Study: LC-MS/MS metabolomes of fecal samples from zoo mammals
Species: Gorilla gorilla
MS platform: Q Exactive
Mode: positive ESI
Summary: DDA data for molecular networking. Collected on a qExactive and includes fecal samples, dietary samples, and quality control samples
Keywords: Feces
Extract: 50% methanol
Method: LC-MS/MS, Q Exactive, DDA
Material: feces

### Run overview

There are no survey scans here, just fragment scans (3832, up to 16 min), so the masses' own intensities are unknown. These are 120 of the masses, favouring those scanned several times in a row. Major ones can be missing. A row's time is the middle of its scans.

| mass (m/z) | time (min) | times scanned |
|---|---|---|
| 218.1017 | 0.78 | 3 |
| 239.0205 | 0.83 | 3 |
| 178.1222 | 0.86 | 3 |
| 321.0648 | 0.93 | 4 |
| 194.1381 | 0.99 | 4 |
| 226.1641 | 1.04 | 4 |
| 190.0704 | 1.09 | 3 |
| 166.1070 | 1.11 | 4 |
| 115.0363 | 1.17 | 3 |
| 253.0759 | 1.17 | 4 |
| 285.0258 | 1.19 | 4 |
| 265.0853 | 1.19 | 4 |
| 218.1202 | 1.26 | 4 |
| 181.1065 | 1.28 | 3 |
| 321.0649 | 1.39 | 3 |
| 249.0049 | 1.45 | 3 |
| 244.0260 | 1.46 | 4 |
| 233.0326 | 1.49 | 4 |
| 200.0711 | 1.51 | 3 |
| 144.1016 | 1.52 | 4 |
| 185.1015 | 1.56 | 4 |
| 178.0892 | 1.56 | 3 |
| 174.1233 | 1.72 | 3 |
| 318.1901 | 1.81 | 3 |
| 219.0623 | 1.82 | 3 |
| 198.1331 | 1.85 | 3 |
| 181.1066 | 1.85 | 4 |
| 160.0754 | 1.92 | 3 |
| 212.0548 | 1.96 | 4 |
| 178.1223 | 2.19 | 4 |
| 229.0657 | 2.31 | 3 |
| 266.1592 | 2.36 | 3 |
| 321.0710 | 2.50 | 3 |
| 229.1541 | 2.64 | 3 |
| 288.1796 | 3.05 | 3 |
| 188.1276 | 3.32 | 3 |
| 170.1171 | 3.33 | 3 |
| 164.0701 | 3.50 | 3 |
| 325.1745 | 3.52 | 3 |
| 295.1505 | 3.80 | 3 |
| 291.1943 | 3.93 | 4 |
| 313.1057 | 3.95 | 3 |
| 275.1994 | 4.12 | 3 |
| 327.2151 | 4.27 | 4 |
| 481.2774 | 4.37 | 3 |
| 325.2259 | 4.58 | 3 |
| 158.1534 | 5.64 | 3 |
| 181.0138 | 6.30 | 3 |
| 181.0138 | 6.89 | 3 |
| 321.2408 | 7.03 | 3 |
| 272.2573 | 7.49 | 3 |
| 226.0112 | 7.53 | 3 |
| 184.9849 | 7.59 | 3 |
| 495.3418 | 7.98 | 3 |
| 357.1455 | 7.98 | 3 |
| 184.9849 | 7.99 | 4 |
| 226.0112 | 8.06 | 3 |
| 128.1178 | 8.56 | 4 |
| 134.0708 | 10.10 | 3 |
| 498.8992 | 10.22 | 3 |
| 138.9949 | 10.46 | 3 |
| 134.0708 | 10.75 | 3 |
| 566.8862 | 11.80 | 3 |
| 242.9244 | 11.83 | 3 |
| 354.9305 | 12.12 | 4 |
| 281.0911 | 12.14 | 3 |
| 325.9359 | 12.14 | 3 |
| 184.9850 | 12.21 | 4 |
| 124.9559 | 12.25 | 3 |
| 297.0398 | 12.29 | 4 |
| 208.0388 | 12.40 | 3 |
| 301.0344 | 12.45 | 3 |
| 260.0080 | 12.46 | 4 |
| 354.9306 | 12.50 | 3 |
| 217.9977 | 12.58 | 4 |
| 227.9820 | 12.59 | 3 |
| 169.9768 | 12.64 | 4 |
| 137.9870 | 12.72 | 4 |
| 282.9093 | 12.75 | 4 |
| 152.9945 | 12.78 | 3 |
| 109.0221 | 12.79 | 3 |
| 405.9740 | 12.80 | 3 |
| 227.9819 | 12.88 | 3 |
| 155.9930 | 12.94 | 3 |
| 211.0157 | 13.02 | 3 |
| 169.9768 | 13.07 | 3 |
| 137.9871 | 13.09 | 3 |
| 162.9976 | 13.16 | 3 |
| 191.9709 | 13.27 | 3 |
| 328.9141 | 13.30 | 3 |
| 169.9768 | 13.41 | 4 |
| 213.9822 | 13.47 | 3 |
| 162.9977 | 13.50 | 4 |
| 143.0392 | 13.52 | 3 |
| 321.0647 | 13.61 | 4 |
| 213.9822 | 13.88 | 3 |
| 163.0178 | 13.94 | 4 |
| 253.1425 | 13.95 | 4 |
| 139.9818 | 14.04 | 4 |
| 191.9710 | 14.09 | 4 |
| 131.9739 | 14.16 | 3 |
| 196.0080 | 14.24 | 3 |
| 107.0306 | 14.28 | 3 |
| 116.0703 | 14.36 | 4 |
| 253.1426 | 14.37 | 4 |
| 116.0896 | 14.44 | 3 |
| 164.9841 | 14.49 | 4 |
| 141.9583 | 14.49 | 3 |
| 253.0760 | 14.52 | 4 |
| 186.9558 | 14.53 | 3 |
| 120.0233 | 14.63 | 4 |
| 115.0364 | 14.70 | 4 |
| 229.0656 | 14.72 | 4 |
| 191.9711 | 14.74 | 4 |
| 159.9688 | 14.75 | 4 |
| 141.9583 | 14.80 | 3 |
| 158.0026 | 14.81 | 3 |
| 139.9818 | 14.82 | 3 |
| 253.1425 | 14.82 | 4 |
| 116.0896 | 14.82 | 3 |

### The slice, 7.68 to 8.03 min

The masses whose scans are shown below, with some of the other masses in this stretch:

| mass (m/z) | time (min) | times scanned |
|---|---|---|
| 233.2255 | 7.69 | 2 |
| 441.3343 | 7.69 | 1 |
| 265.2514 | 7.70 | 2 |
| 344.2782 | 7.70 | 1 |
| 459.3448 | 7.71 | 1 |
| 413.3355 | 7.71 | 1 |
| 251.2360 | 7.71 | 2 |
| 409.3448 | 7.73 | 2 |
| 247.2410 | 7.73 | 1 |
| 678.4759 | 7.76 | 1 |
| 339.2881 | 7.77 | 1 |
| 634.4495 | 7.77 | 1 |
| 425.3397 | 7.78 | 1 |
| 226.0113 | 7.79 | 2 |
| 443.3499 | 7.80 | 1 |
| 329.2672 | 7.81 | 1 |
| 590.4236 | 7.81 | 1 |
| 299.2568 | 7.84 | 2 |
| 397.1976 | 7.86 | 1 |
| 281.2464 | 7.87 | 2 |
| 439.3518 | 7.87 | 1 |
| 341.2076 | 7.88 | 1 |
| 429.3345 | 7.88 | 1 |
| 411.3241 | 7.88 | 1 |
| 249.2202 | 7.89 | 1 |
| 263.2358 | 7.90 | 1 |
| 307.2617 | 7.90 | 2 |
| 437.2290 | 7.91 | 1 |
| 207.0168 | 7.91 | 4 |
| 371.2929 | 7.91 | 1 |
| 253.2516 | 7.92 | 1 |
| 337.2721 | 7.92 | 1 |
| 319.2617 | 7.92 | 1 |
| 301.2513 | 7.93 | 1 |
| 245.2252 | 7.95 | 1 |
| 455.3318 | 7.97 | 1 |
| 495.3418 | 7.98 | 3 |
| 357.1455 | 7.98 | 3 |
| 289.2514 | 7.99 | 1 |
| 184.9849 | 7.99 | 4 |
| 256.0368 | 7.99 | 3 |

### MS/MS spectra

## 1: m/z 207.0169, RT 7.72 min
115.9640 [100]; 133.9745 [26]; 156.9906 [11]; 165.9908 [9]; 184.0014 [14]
Reads as inorganic or metal-containing ion. Estimated probability 0.80.

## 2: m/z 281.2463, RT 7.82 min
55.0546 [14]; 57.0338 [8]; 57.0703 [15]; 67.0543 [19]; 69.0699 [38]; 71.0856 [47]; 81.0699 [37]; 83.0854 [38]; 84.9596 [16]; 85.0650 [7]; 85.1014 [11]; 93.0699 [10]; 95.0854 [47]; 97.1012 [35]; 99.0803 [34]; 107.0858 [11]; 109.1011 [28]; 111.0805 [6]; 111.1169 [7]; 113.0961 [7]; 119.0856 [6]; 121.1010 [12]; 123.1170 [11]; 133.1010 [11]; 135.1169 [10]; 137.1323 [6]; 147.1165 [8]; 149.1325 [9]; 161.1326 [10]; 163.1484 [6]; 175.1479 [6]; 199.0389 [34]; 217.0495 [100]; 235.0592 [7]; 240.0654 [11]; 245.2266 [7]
Composition C18H33O2+; not identified further. Estimated probability 1.00.
Assigned peaks:
  55.0546: C4H7+
  57.0338: C3H5O+
  57.0703: C4H9+
  67.0543: C5H7+
  69.0699: C5H9+
  71.0856: C5H11+
  81.0699: C6H9+
  83.0854: C6H11+
  85.0650: C5H9O+
  85.1014: C6H13+
  93.0699: C7H9+
  95.0854: C7H11+
  97.1012: C7H13+
  99.0803: C6H11O+
  107.0858: C8H11+
  109.1011: C8H13+
  111.0805: C7H11O+
  111.1169: C8H15+
  113.0961: C7H13O+
  119.0856: C9H11+
  121.1010: C9H13+
  123.1170: C9H15+
  133.1010: C10H13+
  135.1169: C10H15+
  137.1323: C10H17+
  147.1165: C11H15+
  149.1325: C11H17+
  163.1484: C12H19+
  245.2266: C18H29+ (2 H2O lost)

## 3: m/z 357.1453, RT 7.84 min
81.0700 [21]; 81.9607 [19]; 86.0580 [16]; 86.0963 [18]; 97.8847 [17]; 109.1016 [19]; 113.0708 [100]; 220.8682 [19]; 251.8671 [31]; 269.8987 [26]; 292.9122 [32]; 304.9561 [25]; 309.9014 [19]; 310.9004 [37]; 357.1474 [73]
Small ions: 113.0708 C5H9N2O+, 109.1016 C8H13+, 86.0963 C5H12N+, 81.0700 C6H9+. Often a marker: 86.0963 (leucine or isoleucine immonium); isomers are possible.

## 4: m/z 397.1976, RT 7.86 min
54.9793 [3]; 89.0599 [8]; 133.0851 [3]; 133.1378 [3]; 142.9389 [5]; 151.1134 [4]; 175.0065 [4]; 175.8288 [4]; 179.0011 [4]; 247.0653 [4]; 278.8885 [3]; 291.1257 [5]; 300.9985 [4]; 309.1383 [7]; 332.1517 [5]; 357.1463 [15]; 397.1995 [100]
Ion formula probably C22H30NaO5+. A better scan would help confirm this.

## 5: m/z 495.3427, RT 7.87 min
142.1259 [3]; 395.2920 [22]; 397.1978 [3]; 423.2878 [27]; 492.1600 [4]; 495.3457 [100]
Composition C30H48NaO4+; not identified further. Estimated probability 0.93.
Assigned peaks:
  395.2920: C25H40NaO2+
  495.3457: C30H48NaO4+ (precursor)
Possible structures for C30H48O4 [M+Na]+ (probability):
  C=C(C)C(O)C(O)CC(C)C1CCC2(C)C3C(O)CC4C(C)(C)C(=O)CCC45CC35CCC12C (0.12)
  other (0.88)

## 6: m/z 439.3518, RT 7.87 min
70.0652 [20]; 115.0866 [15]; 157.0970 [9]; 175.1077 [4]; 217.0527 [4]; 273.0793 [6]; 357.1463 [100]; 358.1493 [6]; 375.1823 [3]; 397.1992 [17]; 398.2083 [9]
Small ions: 157.0970 C7H13N2O2+, 115.0866 C5H11N2O+, 70.0652 C4H8N+. Often a marker: 70.0652 (proline immonium); isomers are possible.

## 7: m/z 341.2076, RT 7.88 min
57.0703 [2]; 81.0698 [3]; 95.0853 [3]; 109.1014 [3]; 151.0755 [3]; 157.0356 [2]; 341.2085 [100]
Ion formula probably C20H30NaO3+. Estimated probability 0.71.
Assigned peaks:
  57.0703: C4H9+
  81.0698: C6H9+
  95.0853: C7H11+
  109.1014: C8H13+
  151.0755: C9H11O2+
  341.2085: C20H30NaO3+ (precursor)

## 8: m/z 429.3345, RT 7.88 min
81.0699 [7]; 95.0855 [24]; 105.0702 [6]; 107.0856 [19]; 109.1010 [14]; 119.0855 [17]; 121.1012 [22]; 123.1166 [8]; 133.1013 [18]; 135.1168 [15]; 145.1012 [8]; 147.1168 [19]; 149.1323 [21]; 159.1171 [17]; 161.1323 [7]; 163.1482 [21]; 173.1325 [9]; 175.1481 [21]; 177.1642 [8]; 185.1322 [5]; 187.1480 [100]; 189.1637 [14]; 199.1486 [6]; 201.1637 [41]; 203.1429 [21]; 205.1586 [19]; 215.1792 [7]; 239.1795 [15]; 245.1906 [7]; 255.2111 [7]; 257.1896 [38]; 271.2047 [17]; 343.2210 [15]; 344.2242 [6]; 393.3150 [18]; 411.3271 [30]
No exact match. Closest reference: ChenoDeoxyCholic acid, CC(CCC(=O)O)C1CCC2C3C(O)CC4CC(O)CCC4(C)C3CCC12C ([M+H-H2O]+ 375.2894), shifted by +54.0470 (+C4H6). Ion formula C28H45O3+. The scaffold is a hypothesis.
Assigned peaks:
  81.0699: C6H9+
  95.0855: C7H11+
  105.0702: C8H9+
  107.0856: C8H11+
  109.1010: C8H13+
  119.0855: C9H11+
  121.1012: C9H13+
  123.1166: C9H15+
  133.1013: C10H13+
  135.1168: C10H15+
  145.1012: C11H13+
  147.1168: C11H15+
  149.1323: C11H17+
  159.1171: C12H15+
  161.1323: C12H17+
  163.1482: C12H19+
  173.1325: C13H17+
  175.1481: C13H19+
  177.1642: C13H21+
  185.1322: C14H17+
  187.1480: C14H19+
  189.1637: C14H21+
  199.1486: C15H19+
  201.1637: C15H21+
  215.1792: C16H23+
  255.2111: C19H27+
  393.3150: C28H41O+ (2 H2O lost)
  411.3271: C28H43O2+ (H2O lost)

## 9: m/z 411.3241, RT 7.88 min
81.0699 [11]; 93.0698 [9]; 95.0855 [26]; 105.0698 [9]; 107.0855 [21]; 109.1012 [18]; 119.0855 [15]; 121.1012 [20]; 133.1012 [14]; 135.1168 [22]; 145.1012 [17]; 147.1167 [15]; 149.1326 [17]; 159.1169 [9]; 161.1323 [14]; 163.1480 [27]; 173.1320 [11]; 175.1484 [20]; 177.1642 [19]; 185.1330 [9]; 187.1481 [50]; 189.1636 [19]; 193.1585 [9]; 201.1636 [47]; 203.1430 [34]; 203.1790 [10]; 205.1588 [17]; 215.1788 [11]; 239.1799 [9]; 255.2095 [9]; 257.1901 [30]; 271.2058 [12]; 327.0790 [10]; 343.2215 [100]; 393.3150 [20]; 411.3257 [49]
Composition C28H43O2+; not identified further. Estimated probability 1.00.
Assigned peaks:
  81.0699: C6H9+
  93.0698: C7H9+
  95.0855: C7H11+
  105.0698: C8H9+
  107.0855: C8H11+
  109.1012: C8H13+
  119.0855: C9H11+
  121.1012: C9H13+
  133.1012: C10H13+
  135.1168: C10H15+
  145.1012: C11H13+
  147.1167: C11H15+
  149.1326: C11H17+
  159.1169: C12H15+
  161.1323: C12H17+
  163.1480: C12H19+
  173.1320: C13H17+
  175.1484: C13H19+
  177.1642: C13H21+
  185.1330: C14H17+
  187.1481: C14H19+
  189.1636: C14H21+
  193.1585: C13H21O+
  201.1636: C15H21+
  203.1430: C14H19O+
  203.1790: C15H23+
  205.1588: C14H21O+
  215.1788: C16H23+
  239.1799: C18H23+
  257.1901: C18H25O+
  271.2058: C19H27O+
  393.3150: C28H41O+ (H2O lost)
  411.3257: C28H43O2+ (precursor)

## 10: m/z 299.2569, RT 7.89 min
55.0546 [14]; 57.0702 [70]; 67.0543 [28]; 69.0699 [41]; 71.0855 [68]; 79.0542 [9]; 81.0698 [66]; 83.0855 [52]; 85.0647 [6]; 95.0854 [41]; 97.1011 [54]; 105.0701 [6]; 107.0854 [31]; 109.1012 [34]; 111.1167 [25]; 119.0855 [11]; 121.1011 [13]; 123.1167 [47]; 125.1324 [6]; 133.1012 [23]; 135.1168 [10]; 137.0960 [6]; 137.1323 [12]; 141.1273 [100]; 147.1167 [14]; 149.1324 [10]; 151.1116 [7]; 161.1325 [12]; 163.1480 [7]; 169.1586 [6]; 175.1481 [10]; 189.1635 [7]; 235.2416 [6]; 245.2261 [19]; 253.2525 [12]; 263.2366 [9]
Composition C18H35O3+; not identified further. Estimated probability 1.00. Likely class: Fatty Acyls.
Assigned peaks:
  55.0546: C4H7+
  57.0702: C4H9+
  67.0543: C5H7+
  69.0699: C5H9+
  71.0855: C5H11+
  79.0542: C6H7+
  81.0698: C6H9+
  83.0855: C6H11+
  85.0647: C5H9O+
  95.0854: C7H11+
  97.1011: C7H13+
  105.0701: C8H9+
  107.0854: C8H11+
  109.1012: C8H13+
  111.1167: C8H15+
  119.0855: C9H11+
  121.1011: C9H13+
  123.1167: C9H15+
  125.1324: C9H17+
  133.1012: C10H13+
  135.1168: C10H15+
  137.0960: C9H13O+
  137.1323: C10H17+
  141.1273: C9H17O+
  147.1167: C11H15+
  149.1324: C11H17+
  151.1116: C10H15O+
  161.1325: C12H17+
  163.1480: C12H19+
  169.1586: C11H21O+
  235.2416: C17H31+ (CH2O2 + H2O lost)
  245.2261: C18H29+ (3 H2O lost)
  253.2525: C17H33O+ (CH2O2 lost)
  263.2366: C18H31O+ (2 H2O lost)

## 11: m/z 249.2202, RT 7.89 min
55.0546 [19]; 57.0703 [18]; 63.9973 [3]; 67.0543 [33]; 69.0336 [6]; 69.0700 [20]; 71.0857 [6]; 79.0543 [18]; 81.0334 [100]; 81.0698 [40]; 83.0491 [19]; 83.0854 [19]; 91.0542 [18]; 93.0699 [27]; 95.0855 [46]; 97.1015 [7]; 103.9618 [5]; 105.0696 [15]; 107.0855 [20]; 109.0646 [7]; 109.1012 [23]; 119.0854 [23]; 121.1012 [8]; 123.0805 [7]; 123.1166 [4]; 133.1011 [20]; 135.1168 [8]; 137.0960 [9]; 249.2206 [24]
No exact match. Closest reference: FA 18:2 ([M+H-H2O]+ 263.2369), shifted by -14.0157 (-CH2). That gives C17H29O+. Treat the relationship as a lead only.
Assigned peaks:
  55.0546: C4H7+
  57.0703: C4H9+
  67.0543: C5H7+
  69.0336: C4H5O+
  69.0700: C5H9+
  71.0857: C5H11+
  79.0543: C6H7+
  81.0334: C5H5O+
  81.0698: C6H9+
  83.0491: C5H7O+
  83.0854: C6H11+
  91.0542: C7H7+
  93.0699: C7H9+
  95.0855: C7H11+
  97.1015: C7H13+
  105.0696: C8H9+
  107.0855: C8H11+
  109.0646: C7H9O+
  109.1012: C8H13+
  119.0854: C9H11+
  121.1012: C9H13+
  123.0805: C8H11O+
  123.1166: C9H15+
  133.1011: C10H13+
  135.1168: C10H15+
  137.0960: C9H13O+
  249.2206: C17H29O+ (precursor)

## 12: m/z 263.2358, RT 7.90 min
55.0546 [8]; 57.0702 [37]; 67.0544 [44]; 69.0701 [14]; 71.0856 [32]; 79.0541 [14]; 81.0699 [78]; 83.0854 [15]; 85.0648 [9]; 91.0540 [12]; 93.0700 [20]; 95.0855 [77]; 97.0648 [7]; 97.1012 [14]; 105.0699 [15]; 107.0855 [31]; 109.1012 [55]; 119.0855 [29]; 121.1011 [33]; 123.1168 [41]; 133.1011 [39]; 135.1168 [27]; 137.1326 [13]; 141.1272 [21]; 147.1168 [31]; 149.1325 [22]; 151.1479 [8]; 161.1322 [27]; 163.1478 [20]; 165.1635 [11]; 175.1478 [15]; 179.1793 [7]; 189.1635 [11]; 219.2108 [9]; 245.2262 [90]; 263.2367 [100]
Composition C18H31O+; not identified further. Estimated probability 1.00. Likely class: Fatty Acyls.
Assigned peaks:
  55.0546: C4H7+
  57.0702: C4H9+
  67.0544: C5H7+
  69.0701: C5H9+
  71.0856: C5H11+
  79.0541: C6H7+
  81.0699: C6H9+
  83.0854: C6H11+
  85.0648: C5H9O+
  91.0540: C7H7+
  93.0700: C7H9+
  95.0855: C7H11+
  97.0648: C6H9O+
  97.1012: C7H13+
  105.0699: C8H9+
  107.0855: C8H11+
  109.1012: C8H13+
  119.0855: C9H11+
  121.1011: C9H13+
  123.1168: C9H15+
  133.1011: C10H13+
  135.1168: C10H15+
  137.1326: C10H17+
  141.1272: C9H17O+
  147.1168: C11H15+
  149.1325: C11H17+
  151.1479: C11H19+
  161.1322: C12H17+
  163.1478: C12H19+
  165.1635: C12H21+ (C6H10O lost)
  175.1478: C13H19+ (C5H12O lost)
  179.1793: C13H23+ (C5H8O lost)
  189.1635: C14H21+ (C4H10O lost)
  219.2108: C16H27+ (C2H4O lost)
  245.2262: C18H29+ (H2O lost)
  263.2367: C18H31O+ (precursor)

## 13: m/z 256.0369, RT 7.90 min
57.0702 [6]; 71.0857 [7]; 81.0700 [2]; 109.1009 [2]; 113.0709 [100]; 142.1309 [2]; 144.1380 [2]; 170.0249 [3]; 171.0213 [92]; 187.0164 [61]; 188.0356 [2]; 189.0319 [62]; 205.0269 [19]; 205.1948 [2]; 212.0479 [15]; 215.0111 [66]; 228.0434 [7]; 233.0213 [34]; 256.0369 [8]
Losses from the precursor: CO2 to 212.0479. Small ions: 113.0709 C5H9N2O+.

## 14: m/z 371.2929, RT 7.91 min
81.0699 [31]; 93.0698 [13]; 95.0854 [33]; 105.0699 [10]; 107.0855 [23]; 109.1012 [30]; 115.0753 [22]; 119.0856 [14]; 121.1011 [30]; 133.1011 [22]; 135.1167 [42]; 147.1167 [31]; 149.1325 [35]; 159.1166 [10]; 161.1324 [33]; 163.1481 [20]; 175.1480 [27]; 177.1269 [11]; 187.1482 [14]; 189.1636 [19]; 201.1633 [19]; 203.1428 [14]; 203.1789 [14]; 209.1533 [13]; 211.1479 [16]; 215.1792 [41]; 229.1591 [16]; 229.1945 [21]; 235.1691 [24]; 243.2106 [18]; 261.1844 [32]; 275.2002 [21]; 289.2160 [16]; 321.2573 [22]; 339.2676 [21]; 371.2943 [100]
[M+H-2H2O]+ of C25H42O4; probably Methyl Deoxycholate, COC(=O)CCC(C)C1CCC2C3CCC4CC(O)CCC4(C)C3CC(O)C12C or a near isomer. Estimated probability 0.71. Likely class: Steroids and steroid derivatives.
Assigned peaks:
  81.0699: C6H9+
  93.0698: C7H9+
  95.0854: C7H11+
  105.0699: C8H9+
  107.0855: C8H11+
  109.1012: C8H13+
  115.0753: C6H11O2+
  119.0856: C9H11+
  121.1011: C9H13+
  133.1011: C10H13+
  135.1167: C10H15+
  147.1167: C11H15+
  149.1325: C11H17+
  159.1166: C12H15+
  161.1324: C12H17+
  163.1481: C12H19+
  175.1480: C13H19+
  177.1269: C12H17O+
  187.1482: C14H19+
  189.1636: C14H21+
  201.1633: C15H21+
  203.1428: C14H19O+
  203.1789: C15H23+
  209.1533: C13H21O2+
  211.1479: C16H19+
  215.1792: C16H23+
  229.1591: C16H21O+
  229.1945: C17H25+
  235.1691: C15H23O2+
  243.2106: C18H27+
  261.1844: C17H25O2+
  275.2002: C18H27O2+ (C7H12 lost)
  289.2160: C19H29O2+ (C6H10 lost)
  321.2573: C24H33+
  339.2676: C24H35O+ (CH4O lost)
  371.2943: C25H39O2+ (precursor)
Possible structures for C25H42O4 [M+H-2H2O]+ (probability):
  Methyl Deoxycholate, COC(=O)CCC(C)C1CCC2C3CCC4CC(O)CCC4(C)C3CC(O)C12C (0.20)
  other (0.80)

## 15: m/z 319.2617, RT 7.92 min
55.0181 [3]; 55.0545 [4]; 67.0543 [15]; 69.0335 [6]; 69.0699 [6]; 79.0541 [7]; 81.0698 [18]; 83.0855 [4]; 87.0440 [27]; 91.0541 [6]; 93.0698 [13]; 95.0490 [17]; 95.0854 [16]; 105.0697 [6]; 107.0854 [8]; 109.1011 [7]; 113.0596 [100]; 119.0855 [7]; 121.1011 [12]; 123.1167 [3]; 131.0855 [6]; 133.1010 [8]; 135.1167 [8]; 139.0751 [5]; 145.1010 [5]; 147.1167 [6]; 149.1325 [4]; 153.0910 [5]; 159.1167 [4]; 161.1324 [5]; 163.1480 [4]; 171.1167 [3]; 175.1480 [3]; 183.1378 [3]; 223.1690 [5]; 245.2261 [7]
Composition C21H35O2+; not identified further. Estimated probability 1.00.
Assigned peaks:
  67.0543: C5H7+
  69.0335: C4H5O+
  69.0699: C5H9+
  79.0541: C6H7+
  81.0698: C6H9+
  83.0855: C6H11+
  87.0440: C4H7O2+
  91.0541: C7H7+
  93.0698: C7H9+
  95.0490: C6H7O+
  95.0854: C7H11+
  105.0697: C8H9+
  107.0854: C8H11+
  109.1011: C8H13+
  113.0596: C6H9O2+
  119.0855: C9H11+
  121.1011: C9H13+
  131.0855: C10H11+
  133.1010: C10H13+
  135.1167: C10H15+
  139.0751: C8H11O2+
  145.1010: C11H13+
  147.1167: C11H15+
  153.0910: C9H13O2+
  159.1167: C12H15+
  161.1324: C12H17+
  223.1690: C14H23O2+ (C7H12 lost)
  245.2261: C18H29+ (C3H6O2 lost)

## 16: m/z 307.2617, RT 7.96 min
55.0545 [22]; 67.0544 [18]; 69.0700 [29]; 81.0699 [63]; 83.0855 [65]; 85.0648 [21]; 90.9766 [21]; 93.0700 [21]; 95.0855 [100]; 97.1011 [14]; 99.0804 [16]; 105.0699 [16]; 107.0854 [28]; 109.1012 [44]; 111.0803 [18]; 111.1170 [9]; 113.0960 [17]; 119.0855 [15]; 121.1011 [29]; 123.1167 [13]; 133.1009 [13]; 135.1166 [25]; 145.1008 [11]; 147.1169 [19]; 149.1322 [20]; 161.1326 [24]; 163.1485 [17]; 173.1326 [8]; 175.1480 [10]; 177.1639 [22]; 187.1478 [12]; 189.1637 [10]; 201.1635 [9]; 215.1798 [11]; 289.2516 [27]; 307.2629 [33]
Composition C20H35O2+; not identified further. Estimated probability 1.00.
Assigned peaks:
  55.0545: C4H7+
  67.0544: C5H7+
  69.0700: C5H9+
  81.0699: C6H9+
  83.0855: C6H11+
  85.0648: C5H9O+
  93.0700: C7H9+
  95.0855: C7H11+
  97.1011: C7H13+
  99.0804: C6H11O+
  105.0699: C8H9+
  107.0854: C8H11+
  109.1012: C8H13+
  111.0803: C7H11O+
  111.1170: C8H15+
  113.0960: C7H13O+
  119.0855: C9H11+
  121.1011: C9H13+
  123.1167: C9H15+
  133.1009: C10H13+
  135.1166: C10H15+
  145.1008: C11H13+
  147.1169: C11H15+
  149.1322: C11H17+
  161.1326: C12H17+
  163.1485: C12H19+
  175.1480: C13H19+
  177.1639: C13H21+
  189.1637: C14H21+
  289.2516: C20H33O+ (H2O lost)
  307.2629: C20H35O2+ (precursor)

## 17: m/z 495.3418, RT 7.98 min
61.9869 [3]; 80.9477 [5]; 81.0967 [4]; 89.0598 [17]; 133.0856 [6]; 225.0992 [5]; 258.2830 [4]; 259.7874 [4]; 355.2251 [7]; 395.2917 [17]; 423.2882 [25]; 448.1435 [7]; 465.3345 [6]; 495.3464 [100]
Composition C30H48NaO4+; not identified further.

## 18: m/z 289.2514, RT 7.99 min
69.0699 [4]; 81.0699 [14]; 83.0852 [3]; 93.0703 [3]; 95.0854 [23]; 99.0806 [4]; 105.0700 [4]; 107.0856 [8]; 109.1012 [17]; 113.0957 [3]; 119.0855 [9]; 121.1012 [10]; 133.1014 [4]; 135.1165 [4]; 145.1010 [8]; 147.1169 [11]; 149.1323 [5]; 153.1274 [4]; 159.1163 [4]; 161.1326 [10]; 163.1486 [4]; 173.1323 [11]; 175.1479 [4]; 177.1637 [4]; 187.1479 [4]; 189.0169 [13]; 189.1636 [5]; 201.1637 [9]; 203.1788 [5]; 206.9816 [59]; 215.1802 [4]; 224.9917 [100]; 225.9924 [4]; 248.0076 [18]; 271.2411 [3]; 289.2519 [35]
Composition C20H33O+; not identified further. Some main peaks are unassigned, so the spectrum may be mixed.

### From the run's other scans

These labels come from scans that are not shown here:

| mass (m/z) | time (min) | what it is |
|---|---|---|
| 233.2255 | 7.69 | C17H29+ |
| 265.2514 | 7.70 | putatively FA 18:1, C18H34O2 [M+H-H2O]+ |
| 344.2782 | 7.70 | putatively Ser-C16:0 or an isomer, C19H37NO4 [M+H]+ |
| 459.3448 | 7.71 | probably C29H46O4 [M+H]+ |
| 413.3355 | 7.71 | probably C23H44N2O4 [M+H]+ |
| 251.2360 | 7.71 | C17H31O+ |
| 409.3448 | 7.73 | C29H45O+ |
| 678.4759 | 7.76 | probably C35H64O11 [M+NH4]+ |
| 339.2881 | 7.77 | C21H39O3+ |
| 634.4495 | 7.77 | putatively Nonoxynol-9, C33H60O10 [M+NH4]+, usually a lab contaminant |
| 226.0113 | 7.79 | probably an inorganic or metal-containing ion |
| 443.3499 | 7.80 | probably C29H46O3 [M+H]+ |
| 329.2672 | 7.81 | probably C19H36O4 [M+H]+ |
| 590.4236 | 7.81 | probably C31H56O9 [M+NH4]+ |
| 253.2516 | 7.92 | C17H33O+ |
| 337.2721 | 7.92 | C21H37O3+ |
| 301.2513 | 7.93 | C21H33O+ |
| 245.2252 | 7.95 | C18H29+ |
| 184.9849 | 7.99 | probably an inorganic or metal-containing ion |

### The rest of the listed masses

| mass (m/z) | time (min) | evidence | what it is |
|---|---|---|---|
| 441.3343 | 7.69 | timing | probably [M+H-H2O]+ of the molecule that gives 459.3448 (C29H46O4) |
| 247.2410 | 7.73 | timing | probably [M+H-2H2O]+ of the molecule that gives 265.2514 (putatively FA 18:1) |
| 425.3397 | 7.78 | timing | probably [M+H-H2O]+ of the molecule that gives 443.3499 (C29H46O3) |
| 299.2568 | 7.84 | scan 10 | C18H35O3+ |
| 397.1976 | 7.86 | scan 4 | tentatively C22H30NaO5+ |
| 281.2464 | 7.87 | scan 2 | C18H33O2+ |
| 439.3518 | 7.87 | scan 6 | unknown |
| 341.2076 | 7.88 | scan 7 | tentatively C20H30NaO3+ |
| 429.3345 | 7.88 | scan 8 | C28H45O3+ |
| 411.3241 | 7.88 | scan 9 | C28H43O2+ |
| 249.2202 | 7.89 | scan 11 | C17H29O+ |
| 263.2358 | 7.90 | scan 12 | C18H31O+ |
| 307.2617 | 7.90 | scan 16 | C20H35O2+ |
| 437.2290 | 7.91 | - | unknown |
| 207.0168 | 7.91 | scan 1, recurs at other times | probably an inorganic or metal-containing ion (perhaps background, or a peak's tail) |
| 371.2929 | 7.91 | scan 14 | likely Methyl Deoxycholate or an isomer, C25H42O4 [M+H-2H2O]+ |
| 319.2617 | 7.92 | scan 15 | C21H35O2+ |
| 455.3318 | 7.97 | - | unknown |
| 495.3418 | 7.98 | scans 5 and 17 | C30H48NaO4+ |
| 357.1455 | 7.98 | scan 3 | unknown |
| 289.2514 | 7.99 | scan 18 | probably C20H33O+ (the spectrum may be mixed) |
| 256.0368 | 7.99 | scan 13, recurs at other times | unknown (perhaps background, or a peak's tail) |

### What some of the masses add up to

- At 7.70 min, 2 masses probably come from one molecule, putatively FA 18:1 (C18H34O2): 265.2514 [M+H-H2O]+ and 247.2410 [M+H-2H2O]+.
- At 7.71 min, 2 masses probably come from one molecule, C29H46O4: 459.3448 [M+H]+ and 441.3343 [M+H-H2O]+.
- At 7.80 min, 2 masses probably come from one molecule, C29H46O3: 443.3499 [M+H]+ and 425.3397 [M+H-H2O]+.